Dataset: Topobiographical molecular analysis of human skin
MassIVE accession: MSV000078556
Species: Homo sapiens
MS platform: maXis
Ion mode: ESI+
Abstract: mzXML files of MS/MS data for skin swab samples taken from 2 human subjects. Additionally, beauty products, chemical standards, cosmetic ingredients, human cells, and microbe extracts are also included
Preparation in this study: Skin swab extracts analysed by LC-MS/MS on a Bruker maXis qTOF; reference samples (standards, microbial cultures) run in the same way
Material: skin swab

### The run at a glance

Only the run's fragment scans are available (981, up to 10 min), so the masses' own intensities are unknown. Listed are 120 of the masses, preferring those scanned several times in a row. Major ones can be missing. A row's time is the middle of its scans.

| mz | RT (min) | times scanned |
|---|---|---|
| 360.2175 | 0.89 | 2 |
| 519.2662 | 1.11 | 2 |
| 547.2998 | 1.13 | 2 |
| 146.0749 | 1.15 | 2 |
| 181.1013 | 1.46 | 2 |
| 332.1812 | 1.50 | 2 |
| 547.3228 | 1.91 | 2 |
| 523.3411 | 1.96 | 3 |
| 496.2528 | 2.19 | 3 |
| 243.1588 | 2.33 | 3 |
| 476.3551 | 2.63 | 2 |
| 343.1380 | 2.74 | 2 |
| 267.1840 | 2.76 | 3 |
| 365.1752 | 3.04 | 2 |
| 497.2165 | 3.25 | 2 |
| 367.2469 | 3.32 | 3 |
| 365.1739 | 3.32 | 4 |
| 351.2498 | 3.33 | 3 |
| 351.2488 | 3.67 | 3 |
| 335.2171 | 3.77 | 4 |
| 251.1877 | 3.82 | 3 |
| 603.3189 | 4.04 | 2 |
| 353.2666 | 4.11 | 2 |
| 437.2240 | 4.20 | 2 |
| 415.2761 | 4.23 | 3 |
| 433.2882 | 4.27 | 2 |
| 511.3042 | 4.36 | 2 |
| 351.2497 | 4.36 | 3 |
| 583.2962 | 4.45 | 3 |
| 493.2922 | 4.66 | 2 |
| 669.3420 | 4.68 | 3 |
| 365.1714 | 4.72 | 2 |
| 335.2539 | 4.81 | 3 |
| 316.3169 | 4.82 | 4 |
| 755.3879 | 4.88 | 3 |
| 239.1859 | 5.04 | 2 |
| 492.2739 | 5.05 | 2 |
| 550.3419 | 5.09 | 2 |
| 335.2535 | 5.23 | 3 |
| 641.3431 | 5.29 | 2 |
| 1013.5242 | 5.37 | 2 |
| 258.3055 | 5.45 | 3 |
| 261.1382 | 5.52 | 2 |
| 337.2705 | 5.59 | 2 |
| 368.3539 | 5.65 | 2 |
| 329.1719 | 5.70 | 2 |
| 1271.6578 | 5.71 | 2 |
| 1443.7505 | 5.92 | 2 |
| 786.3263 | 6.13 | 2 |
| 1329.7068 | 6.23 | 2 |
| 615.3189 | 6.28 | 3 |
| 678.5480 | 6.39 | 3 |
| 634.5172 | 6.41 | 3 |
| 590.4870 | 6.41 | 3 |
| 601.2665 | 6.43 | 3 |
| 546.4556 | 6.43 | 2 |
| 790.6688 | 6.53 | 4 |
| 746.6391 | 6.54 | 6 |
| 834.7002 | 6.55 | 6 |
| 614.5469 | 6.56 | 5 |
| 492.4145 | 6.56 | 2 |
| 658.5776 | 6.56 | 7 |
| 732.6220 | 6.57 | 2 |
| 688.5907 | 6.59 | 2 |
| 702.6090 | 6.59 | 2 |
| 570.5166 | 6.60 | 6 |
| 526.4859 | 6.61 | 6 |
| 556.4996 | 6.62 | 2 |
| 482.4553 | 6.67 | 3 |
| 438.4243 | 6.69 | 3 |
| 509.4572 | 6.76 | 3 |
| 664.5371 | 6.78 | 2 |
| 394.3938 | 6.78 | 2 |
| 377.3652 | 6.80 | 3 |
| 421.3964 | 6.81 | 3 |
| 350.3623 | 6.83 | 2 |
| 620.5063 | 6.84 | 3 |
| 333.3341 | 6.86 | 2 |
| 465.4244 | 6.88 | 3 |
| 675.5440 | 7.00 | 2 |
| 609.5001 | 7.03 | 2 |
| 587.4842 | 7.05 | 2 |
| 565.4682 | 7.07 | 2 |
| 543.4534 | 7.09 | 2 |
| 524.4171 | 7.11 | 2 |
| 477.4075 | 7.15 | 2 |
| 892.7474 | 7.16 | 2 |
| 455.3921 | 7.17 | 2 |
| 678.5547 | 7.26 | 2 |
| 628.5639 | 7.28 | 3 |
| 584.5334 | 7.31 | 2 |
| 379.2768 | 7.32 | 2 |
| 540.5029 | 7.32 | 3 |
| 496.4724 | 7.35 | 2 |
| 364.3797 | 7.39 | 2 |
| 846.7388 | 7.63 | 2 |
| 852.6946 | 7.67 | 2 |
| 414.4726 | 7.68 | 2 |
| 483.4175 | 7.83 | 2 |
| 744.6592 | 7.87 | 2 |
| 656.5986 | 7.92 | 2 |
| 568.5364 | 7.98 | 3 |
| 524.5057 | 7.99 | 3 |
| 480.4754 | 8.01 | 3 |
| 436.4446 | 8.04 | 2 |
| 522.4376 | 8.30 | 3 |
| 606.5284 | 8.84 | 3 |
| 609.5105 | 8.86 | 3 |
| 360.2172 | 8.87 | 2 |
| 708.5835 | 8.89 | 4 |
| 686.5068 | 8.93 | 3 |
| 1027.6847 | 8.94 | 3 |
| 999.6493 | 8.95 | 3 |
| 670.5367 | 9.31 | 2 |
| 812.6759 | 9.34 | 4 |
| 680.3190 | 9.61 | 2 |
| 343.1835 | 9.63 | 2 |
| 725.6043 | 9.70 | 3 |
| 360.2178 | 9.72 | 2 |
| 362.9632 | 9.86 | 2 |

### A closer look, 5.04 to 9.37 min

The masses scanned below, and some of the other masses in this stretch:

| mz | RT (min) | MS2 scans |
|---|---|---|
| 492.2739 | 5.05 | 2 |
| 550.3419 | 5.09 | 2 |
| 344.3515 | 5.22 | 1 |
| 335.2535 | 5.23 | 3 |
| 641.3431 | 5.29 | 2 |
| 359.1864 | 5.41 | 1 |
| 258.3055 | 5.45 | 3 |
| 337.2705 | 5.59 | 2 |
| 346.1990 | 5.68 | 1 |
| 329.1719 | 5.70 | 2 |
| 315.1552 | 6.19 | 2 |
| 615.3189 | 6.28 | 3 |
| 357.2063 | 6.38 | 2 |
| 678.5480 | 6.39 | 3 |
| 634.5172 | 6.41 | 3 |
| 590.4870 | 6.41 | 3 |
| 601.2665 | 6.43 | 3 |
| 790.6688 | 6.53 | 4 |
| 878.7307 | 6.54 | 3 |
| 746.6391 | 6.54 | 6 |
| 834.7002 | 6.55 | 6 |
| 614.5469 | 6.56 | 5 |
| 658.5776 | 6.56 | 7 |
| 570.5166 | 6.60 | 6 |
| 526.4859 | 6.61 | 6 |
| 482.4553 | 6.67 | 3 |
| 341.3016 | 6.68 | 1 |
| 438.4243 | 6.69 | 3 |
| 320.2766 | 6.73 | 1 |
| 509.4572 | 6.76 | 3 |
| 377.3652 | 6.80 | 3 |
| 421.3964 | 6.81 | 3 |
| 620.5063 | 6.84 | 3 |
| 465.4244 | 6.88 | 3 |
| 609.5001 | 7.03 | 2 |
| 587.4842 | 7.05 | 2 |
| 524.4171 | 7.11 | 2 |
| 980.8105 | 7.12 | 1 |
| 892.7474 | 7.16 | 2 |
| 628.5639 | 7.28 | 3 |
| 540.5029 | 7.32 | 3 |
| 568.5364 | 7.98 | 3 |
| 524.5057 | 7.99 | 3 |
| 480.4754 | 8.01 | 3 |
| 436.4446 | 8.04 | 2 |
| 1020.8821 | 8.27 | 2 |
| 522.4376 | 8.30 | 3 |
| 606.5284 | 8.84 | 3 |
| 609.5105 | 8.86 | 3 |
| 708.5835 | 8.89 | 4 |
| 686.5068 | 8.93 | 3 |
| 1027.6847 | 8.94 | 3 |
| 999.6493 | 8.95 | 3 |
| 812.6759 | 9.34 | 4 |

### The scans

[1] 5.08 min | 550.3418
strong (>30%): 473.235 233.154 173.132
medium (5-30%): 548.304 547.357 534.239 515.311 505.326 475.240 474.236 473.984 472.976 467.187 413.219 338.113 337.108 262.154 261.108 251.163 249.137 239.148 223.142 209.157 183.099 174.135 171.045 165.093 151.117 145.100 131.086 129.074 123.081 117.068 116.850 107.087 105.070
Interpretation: Tentative composition C23H52NO13+. The call may need more than this one scan.

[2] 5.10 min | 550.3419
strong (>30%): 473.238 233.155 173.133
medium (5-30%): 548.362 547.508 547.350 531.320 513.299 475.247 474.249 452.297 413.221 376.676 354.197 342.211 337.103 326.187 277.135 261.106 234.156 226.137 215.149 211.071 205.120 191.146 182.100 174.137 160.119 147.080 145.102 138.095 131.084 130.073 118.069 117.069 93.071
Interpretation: Tentative composition C23H52NO13+. The call may need more than this one scan.

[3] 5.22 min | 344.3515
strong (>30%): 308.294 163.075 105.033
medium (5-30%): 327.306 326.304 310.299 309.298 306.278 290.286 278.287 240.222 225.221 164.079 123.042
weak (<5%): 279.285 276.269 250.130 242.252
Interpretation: Tentative composition C21H46NO2+. This scan alone may not settle the call. Much of the strong signal is not assigned to this ion.

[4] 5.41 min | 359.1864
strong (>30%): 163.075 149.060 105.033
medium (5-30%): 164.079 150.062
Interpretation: Tentative composition C21H27O5+. This scan alone may not settle the call.
Fragment ions: 105.033: C7H5O+; 149.060: C9H9O2+; 163.075: C10H11O2+

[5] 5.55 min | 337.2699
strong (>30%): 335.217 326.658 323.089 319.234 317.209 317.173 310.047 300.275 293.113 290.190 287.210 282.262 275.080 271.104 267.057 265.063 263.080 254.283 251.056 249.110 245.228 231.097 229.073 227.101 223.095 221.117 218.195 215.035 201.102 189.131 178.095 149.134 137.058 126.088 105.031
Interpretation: Tentative composition C19H38NaO3+. This ion alone may not settle the call.

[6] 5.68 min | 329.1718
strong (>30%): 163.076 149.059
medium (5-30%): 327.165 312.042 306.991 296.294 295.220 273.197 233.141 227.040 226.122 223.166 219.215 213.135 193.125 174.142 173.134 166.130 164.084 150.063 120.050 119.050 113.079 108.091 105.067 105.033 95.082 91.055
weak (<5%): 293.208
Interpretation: Tentative composition C20H25O4+. This scan alone may not settle the call.
Fragment ions: 91.055: C7H7+; 105.033: C7H5O+; 149.059: C9H9O2+; 163.076: C10H11O2+

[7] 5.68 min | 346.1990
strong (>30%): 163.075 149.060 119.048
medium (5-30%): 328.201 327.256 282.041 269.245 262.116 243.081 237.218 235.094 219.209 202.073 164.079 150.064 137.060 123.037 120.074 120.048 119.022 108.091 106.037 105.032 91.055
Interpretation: Tentative composition C20H28NO4+. This scan alone may not settle the call.
Fragment ions: 91.055: C7H7+; 105.032: C7H5O+; 119.048: C8H7O+; 137.060: C8H9O2+; 149.060: C9H9O2+; 163.075: C10H11O2+; 235.094: C13H15O4+

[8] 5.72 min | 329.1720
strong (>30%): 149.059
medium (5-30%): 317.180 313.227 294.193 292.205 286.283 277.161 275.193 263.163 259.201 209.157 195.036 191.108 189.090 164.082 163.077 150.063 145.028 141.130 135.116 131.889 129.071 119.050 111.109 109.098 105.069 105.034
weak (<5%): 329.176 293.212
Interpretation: Tentative composition C20H25O4+.
Fragment ions: 105.034: C7H5O+; 105.069: C8H9+; 119.050: C8H7O+; 129.071: C10H9+; 135.116: C10H15+; 145.028: C9H5O2+; 149.059: C9H9O2+; 189.090: C12H13O2+; 191.108: C12H15O2+; 263.163: C16H23O3+ (loss of C4H2O); 329.176: C20H25O4+ (precursor)

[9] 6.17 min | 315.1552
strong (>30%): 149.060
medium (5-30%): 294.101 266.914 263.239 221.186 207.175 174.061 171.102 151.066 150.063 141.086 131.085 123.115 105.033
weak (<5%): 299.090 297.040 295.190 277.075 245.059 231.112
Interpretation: Tentative composition C17H24NaO4+.
Chance of each structure for C17H24O4 [M+Na]+: 19% 2-octanoyloxyethyl benzoate, CCCCCCCC(=O)OCCOC(=O)c1ccccc1; 5% 2-(2-ethylhexanoyloxy)ethyl benzoate, CCCCC(CC)C(=O)OCCOC(=O)c1ccccc1; 76% not listed
Fragment ions: 105.033: C7H5O+; 131.085: C10H11+; 149.060: C9H9O2+; 171.102: C9H15O3+; 207.175: C14H23O+

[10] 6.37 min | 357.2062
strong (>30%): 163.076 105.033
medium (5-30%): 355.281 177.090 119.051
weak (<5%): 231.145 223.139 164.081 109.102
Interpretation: Ion C22H29O4+, likely [M+H]+ of C22H28O4; structure open.
Fragment ions: 105.033: C7H5O+; 109.102: C8H13+; 163.076: C10H11O2+; 177.090: C11H13O2+

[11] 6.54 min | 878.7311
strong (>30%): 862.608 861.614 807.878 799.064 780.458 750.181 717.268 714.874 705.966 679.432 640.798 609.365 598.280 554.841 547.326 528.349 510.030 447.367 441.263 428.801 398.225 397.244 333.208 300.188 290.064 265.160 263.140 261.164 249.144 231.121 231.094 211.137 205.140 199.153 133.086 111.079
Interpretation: Tentative composition C56H96NO6+. This scan alone may not settle the call.

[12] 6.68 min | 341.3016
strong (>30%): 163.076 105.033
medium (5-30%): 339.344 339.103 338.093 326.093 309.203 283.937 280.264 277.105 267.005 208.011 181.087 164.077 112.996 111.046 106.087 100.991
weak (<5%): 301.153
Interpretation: Tentative composition C21H41O3+. May be an in-source fragment.

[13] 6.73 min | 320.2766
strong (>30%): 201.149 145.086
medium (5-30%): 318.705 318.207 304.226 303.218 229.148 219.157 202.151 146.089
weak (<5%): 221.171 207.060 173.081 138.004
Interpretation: Tentative composition C17H38NO4+. This scan alone may not settle the call.
Fragment ions: 145.086: C7H13O3+; 219.157: C11H23O4+; 221.171: C11H25O4+ (loss of C6H13N)

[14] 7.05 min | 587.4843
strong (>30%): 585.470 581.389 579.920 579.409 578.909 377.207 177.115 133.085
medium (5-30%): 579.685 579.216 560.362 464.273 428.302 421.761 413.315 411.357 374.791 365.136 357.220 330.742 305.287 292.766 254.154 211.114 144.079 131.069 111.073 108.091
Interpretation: Tentative composition C34H67O7+. This scan alone may not settle the call.

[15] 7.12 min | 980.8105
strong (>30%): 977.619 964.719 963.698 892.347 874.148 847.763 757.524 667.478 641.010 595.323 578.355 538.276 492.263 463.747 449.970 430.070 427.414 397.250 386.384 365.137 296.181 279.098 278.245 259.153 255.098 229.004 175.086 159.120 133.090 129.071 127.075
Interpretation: Tentative composition C65H106NO5+.

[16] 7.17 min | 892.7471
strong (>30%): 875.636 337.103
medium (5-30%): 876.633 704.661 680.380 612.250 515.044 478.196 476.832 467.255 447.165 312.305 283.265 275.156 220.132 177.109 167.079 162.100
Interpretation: Tentative composition C57H98NO6+. This scan alone may not settle the call.

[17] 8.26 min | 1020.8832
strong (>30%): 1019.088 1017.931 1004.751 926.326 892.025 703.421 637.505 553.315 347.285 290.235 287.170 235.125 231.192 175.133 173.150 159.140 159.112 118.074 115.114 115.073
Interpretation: Tentative composition C66H118NO6+. This scan alone may not settle the call.

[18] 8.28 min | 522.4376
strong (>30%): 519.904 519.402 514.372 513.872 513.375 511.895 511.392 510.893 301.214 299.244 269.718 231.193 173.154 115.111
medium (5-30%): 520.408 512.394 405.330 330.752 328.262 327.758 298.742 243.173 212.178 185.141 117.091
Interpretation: Tentative composition C28H60NO7+. This scan alone may not settle the call. Much of the strong signal is not assigned to this ion.

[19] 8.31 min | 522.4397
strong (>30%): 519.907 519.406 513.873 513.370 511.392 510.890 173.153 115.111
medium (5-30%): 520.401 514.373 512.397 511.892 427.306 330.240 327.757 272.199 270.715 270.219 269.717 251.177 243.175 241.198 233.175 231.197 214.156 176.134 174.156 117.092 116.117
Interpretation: Tentative composition C28H60NO7+. This scan alone may not settle the call. Much of the strong signal is not assigned to this ion.

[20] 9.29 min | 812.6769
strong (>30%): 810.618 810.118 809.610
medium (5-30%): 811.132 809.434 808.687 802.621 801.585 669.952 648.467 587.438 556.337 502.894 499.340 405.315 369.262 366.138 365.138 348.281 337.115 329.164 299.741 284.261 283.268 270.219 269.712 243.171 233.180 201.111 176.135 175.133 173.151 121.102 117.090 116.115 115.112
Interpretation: Tentative composition C51H90NO6+.

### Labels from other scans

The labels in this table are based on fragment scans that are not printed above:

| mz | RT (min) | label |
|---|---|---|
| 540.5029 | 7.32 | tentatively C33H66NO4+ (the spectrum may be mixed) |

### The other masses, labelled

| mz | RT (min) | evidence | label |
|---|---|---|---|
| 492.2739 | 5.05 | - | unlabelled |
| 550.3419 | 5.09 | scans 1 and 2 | tentatively C23H52NO13+ |
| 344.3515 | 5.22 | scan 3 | tentatively C21H46NO2+ (the spectrum may be mixed) |
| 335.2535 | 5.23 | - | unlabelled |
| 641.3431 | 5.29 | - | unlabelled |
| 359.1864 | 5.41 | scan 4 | tentatively C21H27O5+ |
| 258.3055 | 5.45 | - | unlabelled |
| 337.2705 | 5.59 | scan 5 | tentatively C19H38NaO3+ |
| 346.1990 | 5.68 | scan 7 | tentatively C20H28NO4+ |
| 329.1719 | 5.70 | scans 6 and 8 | tentatively C20H25O4+ |
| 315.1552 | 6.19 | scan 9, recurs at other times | tentatively C17H24NaO4+ (perhaps background, or a peak's tail) |
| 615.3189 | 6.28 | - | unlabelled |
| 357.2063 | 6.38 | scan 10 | probably C22H28O4 [M+H]+ |
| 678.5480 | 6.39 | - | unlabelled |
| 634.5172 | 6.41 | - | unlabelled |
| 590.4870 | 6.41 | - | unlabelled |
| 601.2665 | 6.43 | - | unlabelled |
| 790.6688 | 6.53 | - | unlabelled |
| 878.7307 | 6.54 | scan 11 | tentatively C56H96NO6+ |
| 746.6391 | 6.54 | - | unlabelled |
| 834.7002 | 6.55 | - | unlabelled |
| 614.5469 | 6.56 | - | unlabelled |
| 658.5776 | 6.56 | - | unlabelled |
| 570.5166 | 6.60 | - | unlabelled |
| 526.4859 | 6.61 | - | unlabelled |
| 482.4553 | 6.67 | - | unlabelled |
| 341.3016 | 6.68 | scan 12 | tentatively C21H41O3+ |
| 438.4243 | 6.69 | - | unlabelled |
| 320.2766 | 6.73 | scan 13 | tentatively C17H38NO4+ |
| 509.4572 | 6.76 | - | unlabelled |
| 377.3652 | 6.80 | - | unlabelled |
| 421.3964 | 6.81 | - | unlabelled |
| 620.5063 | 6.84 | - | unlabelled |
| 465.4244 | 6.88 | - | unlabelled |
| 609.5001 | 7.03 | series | likely a PEG-type polymer or detergent, one of a series with steps of C2H4O |
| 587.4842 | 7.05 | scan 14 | tentatively C34H67O7+, in a PEG-type series, so probably a contaminant |
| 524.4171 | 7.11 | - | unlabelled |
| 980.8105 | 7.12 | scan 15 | tentatively C65H106NO5+ |
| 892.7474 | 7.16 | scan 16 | tentatively C57H98NO6+ |
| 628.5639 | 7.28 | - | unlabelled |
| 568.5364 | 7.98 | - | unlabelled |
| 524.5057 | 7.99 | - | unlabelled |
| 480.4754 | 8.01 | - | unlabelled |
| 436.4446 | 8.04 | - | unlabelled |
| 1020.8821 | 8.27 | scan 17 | tentatively C66H118NO6+ |
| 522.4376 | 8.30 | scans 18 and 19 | tentatively C28H60NO7+ (the spectrum may be mixed) |
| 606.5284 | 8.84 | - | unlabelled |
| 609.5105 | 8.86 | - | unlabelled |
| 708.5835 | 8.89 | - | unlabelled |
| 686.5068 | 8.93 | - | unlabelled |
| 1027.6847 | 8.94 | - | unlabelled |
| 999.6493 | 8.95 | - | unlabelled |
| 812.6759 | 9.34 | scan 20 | tentatively C51H90NO6+ |